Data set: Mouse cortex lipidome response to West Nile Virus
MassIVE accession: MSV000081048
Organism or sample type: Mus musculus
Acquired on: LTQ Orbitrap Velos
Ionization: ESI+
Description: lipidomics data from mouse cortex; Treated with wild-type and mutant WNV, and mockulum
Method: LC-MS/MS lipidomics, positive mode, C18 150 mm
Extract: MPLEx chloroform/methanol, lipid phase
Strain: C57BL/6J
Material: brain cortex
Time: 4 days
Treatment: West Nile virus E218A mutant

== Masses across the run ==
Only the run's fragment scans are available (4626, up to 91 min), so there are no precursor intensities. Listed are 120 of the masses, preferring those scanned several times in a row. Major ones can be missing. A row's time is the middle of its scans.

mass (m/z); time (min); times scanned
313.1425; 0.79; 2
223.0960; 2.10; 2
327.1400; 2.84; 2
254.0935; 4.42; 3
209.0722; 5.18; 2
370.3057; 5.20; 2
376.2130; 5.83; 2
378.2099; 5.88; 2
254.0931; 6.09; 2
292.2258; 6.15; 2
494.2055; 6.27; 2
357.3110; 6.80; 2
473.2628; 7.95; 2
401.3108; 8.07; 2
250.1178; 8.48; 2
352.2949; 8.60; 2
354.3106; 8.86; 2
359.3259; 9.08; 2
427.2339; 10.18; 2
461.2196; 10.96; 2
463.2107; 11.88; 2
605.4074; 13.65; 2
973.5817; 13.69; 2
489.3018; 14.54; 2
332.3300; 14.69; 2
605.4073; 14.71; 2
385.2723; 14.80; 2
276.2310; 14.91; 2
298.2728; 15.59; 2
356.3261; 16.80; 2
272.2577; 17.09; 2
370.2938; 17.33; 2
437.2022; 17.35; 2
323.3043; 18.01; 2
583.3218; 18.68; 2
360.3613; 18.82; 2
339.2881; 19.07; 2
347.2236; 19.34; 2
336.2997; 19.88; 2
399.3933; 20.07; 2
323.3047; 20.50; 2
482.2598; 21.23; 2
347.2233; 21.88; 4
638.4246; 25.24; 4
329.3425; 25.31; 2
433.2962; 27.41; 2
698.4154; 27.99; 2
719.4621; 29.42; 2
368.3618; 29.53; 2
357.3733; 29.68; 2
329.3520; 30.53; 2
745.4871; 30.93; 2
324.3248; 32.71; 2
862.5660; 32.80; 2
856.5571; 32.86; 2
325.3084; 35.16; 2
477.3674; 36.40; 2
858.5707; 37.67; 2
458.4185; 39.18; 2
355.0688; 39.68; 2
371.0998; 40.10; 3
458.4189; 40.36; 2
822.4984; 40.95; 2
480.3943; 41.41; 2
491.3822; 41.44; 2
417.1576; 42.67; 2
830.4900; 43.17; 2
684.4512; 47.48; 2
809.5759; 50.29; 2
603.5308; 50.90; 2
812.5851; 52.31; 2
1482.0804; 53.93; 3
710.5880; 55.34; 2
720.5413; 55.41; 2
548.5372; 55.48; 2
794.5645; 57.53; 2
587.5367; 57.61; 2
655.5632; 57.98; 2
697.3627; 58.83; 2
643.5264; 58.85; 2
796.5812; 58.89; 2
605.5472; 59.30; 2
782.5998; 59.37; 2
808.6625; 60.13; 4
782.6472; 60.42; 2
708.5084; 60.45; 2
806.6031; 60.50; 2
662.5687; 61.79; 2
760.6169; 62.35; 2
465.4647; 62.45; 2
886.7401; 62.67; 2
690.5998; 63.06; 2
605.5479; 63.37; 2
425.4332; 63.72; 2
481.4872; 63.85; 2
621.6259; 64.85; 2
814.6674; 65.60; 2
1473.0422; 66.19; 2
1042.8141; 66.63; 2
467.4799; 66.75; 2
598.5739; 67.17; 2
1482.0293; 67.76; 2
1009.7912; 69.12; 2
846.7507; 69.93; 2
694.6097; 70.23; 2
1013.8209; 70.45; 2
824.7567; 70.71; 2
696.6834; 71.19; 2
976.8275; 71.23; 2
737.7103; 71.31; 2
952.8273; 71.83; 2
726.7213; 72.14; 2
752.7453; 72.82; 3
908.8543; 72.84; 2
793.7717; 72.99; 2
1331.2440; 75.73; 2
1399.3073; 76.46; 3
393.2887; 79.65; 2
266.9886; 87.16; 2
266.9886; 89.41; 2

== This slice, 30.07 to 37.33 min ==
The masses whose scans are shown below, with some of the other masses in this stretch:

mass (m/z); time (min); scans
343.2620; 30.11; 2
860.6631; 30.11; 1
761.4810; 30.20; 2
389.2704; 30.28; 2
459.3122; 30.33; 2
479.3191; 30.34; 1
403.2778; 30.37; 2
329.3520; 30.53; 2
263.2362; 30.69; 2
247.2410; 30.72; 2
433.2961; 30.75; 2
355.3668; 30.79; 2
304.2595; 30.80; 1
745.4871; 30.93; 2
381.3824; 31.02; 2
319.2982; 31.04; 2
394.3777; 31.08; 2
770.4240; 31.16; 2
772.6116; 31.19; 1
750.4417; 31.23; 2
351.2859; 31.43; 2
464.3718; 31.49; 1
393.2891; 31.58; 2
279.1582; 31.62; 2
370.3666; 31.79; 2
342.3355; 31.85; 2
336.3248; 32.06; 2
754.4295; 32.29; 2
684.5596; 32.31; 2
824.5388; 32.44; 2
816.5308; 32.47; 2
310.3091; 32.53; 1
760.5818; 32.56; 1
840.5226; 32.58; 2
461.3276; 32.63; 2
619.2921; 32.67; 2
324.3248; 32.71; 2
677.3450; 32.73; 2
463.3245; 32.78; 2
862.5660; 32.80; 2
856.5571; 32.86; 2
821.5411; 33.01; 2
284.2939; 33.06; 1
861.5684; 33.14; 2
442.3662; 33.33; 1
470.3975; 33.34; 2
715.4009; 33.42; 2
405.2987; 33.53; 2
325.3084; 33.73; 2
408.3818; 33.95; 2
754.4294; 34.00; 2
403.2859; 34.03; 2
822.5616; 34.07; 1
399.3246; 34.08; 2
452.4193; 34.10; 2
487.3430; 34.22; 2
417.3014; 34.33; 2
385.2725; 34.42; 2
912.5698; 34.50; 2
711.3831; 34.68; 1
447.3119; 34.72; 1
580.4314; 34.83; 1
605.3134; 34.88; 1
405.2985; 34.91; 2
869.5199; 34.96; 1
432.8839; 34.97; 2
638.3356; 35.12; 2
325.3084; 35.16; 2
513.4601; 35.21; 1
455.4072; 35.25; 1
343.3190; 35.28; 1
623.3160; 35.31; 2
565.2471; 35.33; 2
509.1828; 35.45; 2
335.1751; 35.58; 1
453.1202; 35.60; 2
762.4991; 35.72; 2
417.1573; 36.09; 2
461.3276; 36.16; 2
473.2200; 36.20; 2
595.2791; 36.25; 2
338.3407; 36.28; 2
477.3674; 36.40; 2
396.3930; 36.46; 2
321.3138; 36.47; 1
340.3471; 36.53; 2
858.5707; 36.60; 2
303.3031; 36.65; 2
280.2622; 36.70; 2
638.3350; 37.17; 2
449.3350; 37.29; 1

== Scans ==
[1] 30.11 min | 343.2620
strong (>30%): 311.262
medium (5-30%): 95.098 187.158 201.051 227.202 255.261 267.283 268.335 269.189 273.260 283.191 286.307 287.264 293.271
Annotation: Ion formula C23H35O2+; adduct and structure open. This scan alone may not settle the call.

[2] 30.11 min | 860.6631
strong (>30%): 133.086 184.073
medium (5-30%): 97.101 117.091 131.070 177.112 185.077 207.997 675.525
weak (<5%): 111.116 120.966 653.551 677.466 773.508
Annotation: By mass alone: 133.086 C6H13O3+, 131.070 C6H11O3+, 117.091 C6H13O2+, 97.101 C7H13+. Commonly read as 133.086 (polyethylene glycol unit), though other structures fit. No formula scored well. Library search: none.

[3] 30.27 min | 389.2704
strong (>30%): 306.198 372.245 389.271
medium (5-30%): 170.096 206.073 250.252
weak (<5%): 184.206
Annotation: Precursor loses NH3 to 372.245. By mass alone: 170.096 C12H12N+. Formula candidates: C24H38ClN2+ 0.45. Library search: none.

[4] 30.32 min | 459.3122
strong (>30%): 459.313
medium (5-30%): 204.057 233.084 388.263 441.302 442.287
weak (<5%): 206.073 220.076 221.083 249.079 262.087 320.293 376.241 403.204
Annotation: Precursor loses NH3 to 442.287, H2O to 441.302. Formula candidates: C28H44ClN2O+ 0.32. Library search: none.

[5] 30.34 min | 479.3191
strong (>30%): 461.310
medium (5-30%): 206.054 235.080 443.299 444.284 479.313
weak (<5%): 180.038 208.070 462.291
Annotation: Precursor loses H2O to 461.310, 2 H2O to 443.299. Formula candidates: C23H44N4NaO5+ 0.26. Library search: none.

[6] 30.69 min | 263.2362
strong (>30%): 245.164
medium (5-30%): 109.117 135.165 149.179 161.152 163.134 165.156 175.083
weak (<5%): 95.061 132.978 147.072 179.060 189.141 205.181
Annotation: Ion formula C18H31O+; adduct and structure open. This scan alone may not settle the call. Some main peaks are unassigned, so the spectrum may be mixed.

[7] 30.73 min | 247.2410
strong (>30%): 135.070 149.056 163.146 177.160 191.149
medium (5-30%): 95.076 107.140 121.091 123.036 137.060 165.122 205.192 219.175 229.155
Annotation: Ion formula C18H31+; adduct and structure open. This scan alone may not settle the call. Some main peaks are unassigned, so the spectrum may be mixed.

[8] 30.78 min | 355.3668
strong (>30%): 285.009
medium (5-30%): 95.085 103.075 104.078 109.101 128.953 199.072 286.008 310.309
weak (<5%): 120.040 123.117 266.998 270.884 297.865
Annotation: Likely siloxane background ion. Confidence 0.95.

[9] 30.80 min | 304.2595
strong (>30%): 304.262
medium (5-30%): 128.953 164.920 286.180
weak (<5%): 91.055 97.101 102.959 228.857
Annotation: Ion formula C18H35NNaO+; adduct and structure open. This ion alone may not settle the call.

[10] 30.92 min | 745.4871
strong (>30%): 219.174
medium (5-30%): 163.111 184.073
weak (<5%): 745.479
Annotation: Tentative composition C44H65N4O6+. This ion alone may not settle the call. Confidence 0.61.
Peaks: 163.111 C11H15O+; 219.174 C15H23O+

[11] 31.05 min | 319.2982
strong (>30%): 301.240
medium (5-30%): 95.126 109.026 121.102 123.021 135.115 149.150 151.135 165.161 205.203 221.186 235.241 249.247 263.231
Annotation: Ion formula C22H39O+; adduct and structure open. This scan alone may not settle the call. Some main peaks are unassigned, so the spectrum may be mixed.

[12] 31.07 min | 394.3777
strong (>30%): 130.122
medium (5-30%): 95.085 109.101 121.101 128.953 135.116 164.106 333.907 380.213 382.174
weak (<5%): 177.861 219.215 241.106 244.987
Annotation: Formula candidates: C24H48N3O+ 0.54. Top candidate: [M+H]+ of C24H47N3O. Under C24H48N3O+: assigned ions: 164.106 C10H14NO+, 135.116 C10H15+, 130.122 C7H16NO+, 121.101 C9H13+, 109.101 C8H13+, 95.085 C7H11+. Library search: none.

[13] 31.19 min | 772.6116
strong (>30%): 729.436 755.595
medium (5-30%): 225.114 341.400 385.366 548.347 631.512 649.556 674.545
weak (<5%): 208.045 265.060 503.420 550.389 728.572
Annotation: Tentative composition C40H86NO12+. This scan alone may not settle the call. Some main peaks are unassigned, so the spectrum may be mixed.

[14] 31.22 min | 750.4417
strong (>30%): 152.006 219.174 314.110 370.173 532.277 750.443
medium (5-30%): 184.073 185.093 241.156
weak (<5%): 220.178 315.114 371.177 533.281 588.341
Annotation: Ion C44H61N3NaO6+, likely [M+Na]+ of C44H61N3O6; structure open. Confidence 0.84.
Peaks: 152.006 C3H3N3NaO3+; 185.093 C11H14NaO+; 219.174 C15H23O+; 241.156 C15H22NaO+; 314.110 C14H17N3NaO4+; 370.173 C18H25N3NaO4+; 532.277 C29H39N3NaO5+; 750.443 precursor
Possible structures for C44H61N3O6 [M+Na]+ (probability): 24% CC(C)(C)c1cc(Cn2c(=O)n(Cc3cc(C(C)(C)C)c(O)c(C(C)(C)C)c3)c(=O)n(Cc3cc(C(C)(C)C)c(O)c(C(C)(C)C)c3)c2=O)ccc1O; 3% CCCCc1cc(O)ccc1Cn1c(=O)n(Cc2cc(CCCC)c(O)c(CCCC)c2)c(=O)n(Cc2cc(CCCC)c(O)c(CCCC)c2)c1=O; 73% not listed

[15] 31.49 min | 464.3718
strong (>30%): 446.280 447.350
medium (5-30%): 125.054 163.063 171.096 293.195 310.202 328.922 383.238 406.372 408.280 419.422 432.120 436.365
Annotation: Tentative composition C28H50NO4+.

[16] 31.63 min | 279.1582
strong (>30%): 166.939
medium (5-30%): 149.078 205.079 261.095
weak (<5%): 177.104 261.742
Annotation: Ion formula C16H23O4+; adduct and structure open. This scan alone may not settle the call. Some main peaks are unassigned, so the spectrum may be mixed.

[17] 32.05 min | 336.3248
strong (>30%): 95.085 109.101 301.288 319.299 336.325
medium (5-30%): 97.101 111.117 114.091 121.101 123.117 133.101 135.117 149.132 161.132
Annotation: Tentatively the lipid FA 22:2 amide (C22H41NO, [M+H]+). Confidence 0.79.
Peaks: 95.085 C7H11+; 97.101 C7H13+; 109.101 C8H13+; 111.117 C8H15+; 114.091 C6H12NO+; 121.101 C9H13+; 123.117 C9H15+; 133.101 C10H13+; 135.117 C10H15+; 149.132 C11H17+ (C11H25NO lost); 161.132 C12H17+; 301.288 C22H37+ (H2O + NH3 lost); 319.299 C22H39O+ (NH3 lost); 336.325 precursor

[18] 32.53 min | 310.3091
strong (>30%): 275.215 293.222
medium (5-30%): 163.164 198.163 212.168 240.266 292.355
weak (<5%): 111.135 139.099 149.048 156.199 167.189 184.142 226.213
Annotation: Tentative composition C20H40NO+. This scan alone may not settle the call.

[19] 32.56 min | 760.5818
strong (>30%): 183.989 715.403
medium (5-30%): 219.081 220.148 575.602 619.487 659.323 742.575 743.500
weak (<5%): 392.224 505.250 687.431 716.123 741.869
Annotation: Ion formula C42H83NO8P+; adduct and structure open.

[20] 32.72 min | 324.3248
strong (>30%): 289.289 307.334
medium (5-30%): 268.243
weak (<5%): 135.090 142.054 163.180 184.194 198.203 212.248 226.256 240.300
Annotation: Ion formula C21H42NO+; adduct and structure open. This scan alone may not settle the call. Some main peaks are unassigned, so the spectrum may be mixed.

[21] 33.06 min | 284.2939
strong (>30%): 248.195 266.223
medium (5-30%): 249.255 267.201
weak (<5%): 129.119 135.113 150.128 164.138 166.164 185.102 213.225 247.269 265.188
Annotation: Tentative composition C18H38NO+. This scan alone may not settle the call. Some main peaks are unassigned, so the spectrum may be mixed.

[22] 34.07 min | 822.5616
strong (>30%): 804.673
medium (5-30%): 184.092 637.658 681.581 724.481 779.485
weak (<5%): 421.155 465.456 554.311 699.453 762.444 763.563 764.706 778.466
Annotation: Tentative composition C46H81NO9P+. This scan alone may not settle the call. Some main peaks are unassigned, so the spectrum may be mixed.

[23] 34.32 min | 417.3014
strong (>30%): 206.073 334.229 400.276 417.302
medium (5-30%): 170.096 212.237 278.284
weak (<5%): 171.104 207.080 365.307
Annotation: Precursor loses NH3 to 400.276. By mass alone: 170.096 C12H12N+. Formula candidates: C26H42ClN2+ 0.47. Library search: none.

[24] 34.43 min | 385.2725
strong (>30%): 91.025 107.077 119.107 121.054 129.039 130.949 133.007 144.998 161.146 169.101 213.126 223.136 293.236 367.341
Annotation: Tentative composition C25H37O3+. Some main peaks are unassigned, so the spectrum may be mixed.

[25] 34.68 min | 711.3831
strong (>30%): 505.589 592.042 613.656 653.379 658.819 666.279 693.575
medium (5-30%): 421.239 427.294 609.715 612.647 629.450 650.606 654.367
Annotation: Tentative composition C42H56NaO8+.

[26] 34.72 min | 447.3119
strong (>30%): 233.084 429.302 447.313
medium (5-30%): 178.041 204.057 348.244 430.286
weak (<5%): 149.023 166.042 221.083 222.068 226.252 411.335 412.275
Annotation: Precursor loses NH3 to 430.286, H2O to 429.302. Formula candidates: C27H44ClN2O+ 0.52. Top candidate: [M+H]+ of C27H43ClN2O. Under C27H44ClN2O+: peaks explained: 430.286 C27H41ClNO+, 429.302 C27H42ClN2+, 411.335 C27H43N2O+, 348.244 C22H35ClN+, 233.084 C13H14ClN2+, 226.252 C15H32N+, 222.068 C12H13ClNO+, 204.057 C12H11ClN+, 178.041 C10H9ClN+. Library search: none.

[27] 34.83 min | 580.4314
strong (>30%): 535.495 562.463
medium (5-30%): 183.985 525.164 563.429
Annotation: Tentative composition C30H63NO7P+. Some main peaks are unassigned, so the spectrum may be mixed.

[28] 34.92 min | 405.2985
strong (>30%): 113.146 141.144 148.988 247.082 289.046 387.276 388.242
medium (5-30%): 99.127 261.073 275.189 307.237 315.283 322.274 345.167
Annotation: Tentative composition C25H41O4+. This scan alone may not settle the call. Some main peaks are unassigned, so the spectrum may be mixed.

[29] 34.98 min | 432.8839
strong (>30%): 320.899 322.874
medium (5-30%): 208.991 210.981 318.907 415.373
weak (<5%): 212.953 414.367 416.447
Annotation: Likely inorganic or metal-containing ion. This scan alone may not settle the call. Confidence 0.78.

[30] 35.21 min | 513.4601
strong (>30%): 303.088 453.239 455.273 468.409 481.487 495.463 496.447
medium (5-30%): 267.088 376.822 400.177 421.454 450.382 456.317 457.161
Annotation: Tentative composition C30H61N2O4+. This scan alone may not settle the call. Some main peaks are unassigned, so the spectrum may be mixed.

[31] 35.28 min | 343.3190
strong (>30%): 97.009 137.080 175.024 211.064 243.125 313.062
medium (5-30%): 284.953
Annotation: Tentative composition C21H43O3+.

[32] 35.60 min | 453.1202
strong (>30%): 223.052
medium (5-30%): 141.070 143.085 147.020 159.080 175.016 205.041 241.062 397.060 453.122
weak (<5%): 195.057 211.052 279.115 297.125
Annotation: Precursor loses C4H8 to 397.060. By mass alone: 143.085 C11H11+, 141.070 C11H9+. No formula scored well. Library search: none.

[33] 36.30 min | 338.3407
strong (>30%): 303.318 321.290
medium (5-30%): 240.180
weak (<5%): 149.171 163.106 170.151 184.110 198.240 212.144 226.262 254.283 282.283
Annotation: Ion formula C22H44NO+; adduct and structure open. This scan alone may not settle the call. Some main peaks are unassigned, so the spectrum may be mixed.

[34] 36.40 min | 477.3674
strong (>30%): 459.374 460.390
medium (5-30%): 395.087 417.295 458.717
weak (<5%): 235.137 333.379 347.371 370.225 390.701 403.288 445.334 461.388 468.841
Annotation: Tentative composition C28H49N2O4+. This scan alone may not settle the call. Some main peaks are unassigned, so the spectrum may be mixed.

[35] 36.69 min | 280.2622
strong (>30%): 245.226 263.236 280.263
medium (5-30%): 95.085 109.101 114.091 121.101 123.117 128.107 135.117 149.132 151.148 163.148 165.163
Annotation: Likely the lipid FA 18:2 amide (C18H33NO, [M+H]+). Confidence 0.84.
Peaks: 95.085 C7H11+ (C11H23NO lost); 109.101 C8H13+ (C10H21NO lost); 114.091 C6H12NO+ (C12H22 lost); 121.101 C9H13+ (C9H21NO lost); 123.117 C9H15+ (C9H19NO lost); 128.107 C7H14NO+ (C11H20 lost); 135.117 C10H15+ (C8H19NO lost); 149.132 C11H17+ (C7H17NO lost); 151.148 C11H19+ (C7H15NO lost); 163.148 C12H19+ (C6H15NO lost); 165.163 C12H21+ (C6H13NO lost); 245.226 C18H29+ (H2O + NH3 lost); 263.236 C18H31O+ (NH3 lost); 280.263 precursor

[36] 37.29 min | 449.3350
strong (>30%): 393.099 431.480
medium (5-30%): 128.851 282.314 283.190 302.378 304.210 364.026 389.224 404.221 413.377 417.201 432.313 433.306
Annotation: Tentative composition C26H45N2O4+. This scan alone may not settle the call. Some main peaks are unassigned, so the spectrum may be mixed.

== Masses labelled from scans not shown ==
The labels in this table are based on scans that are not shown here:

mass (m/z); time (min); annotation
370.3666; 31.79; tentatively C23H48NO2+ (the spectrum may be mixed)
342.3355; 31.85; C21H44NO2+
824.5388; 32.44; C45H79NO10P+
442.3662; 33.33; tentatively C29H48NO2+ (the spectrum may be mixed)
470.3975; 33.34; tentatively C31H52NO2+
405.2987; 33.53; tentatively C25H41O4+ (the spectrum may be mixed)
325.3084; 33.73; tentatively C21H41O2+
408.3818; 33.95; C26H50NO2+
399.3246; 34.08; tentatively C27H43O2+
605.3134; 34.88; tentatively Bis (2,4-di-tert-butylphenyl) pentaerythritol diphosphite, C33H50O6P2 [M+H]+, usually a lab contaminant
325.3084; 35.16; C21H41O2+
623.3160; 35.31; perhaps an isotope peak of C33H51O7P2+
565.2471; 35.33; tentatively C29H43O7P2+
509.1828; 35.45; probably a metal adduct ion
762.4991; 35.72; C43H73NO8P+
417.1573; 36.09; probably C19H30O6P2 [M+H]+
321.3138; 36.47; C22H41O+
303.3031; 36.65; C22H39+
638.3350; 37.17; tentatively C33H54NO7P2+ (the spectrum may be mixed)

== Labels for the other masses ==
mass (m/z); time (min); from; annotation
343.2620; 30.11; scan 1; probably C23H35O2+
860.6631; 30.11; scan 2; no label
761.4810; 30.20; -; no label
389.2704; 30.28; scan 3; no label
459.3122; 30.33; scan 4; no label
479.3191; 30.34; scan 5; no label
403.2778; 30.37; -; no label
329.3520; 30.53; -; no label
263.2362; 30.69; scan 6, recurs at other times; probably C18H31O+ (the spectrum may be mixed) (perhaps background, or a peak's tail)
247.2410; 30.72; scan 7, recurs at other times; probably C18H31+ (the spectrum may be mixed) (perhaps background, or a peak's tail)
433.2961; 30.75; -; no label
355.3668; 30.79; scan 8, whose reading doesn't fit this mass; no label
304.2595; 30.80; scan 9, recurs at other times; probably C18H35NNaO+ (perhaps background, or a peak's tail)
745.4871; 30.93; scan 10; tentatively C44H65N4O6+
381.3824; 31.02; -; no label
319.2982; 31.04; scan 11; probably C22H39O+ (the spectrum may be mixed)
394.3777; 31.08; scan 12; no label
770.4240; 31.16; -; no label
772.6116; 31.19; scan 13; tentatively C40H86NO12+ (the spectrum may be mixed)
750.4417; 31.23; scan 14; probably C44H61N3O6 [M+Na]+
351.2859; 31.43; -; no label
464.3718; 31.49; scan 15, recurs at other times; tentatively C28H50NO4+ (perhaps background, or a peak's tail)
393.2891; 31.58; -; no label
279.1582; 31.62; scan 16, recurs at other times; probably C16H23O4+ (the spectrum may be mixed) (perhaps background, or a peak's tail)
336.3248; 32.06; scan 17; tentatively FA 22:2 amide, C22H41NO [M+H]+, usually a lab contaminant
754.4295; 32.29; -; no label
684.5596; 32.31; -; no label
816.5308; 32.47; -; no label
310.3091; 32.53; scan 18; tentatively C20H40NO+
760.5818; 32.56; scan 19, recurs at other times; probably C42H83NO8P+ (perhaps background, or a peak's tail)
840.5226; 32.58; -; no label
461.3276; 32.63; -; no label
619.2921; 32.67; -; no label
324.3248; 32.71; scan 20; probably C21H42NO+ (the spectrum may be mixed)
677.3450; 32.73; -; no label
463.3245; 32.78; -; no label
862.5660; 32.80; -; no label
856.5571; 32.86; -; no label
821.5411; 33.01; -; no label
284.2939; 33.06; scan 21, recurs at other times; tentatively C18H38NO+ (the spectrum may be mixed) (perhaps background, or a peak's tail)
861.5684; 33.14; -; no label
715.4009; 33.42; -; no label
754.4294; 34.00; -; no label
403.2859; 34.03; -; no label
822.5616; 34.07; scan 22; tentatively C46H81NO9P+ (the spectrum may be mixed)
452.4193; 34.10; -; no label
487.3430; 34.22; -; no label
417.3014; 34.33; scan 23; no label
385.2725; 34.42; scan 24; tentatively C25H37O3+ (the spectrum may be mixed)
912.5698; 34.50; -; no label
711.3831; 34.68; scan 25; tentatively C42H56NaO8+
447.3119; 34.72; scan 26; no label
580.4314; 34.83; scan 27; tentatively C30H63NO7P+ (the spectrum may be mixed)
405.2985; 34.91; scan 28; tentatively C25H41O4+ (the spectrum may be mixed)
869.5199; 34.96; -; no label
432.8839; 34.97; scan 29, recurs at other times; probably an inorganic or metal-containing ion (perhaps background, or a peak's tail)
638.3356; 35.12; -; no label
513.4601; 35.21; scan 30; tentatively C30H61N2O4+ (the spectrum may be mixed)
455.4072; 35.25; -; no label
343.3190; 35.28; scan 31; tentatively C21H43O3+
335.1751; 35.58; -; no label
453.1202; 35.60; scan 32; no label
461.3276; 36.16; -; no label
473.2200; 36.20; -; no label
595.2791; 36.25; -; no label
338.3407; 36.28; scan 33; probably C22H44NO+ (the spectrum may be mixed)
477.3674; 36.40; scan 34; tentatively C28H49N2O4+ (the spectrum may be mixed)
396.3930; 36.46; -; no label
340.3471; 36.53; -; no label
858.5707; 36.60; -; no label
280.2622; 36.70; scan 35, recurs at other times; likely FA 18:2 amide, C18H33NO [M+H]+ (perhaps background, or a peak's tail)
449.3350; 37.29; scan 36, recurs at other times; tentatively C26H45N2O4+ (the spectrum may be mixed) (perhaps background, or a peak's tail)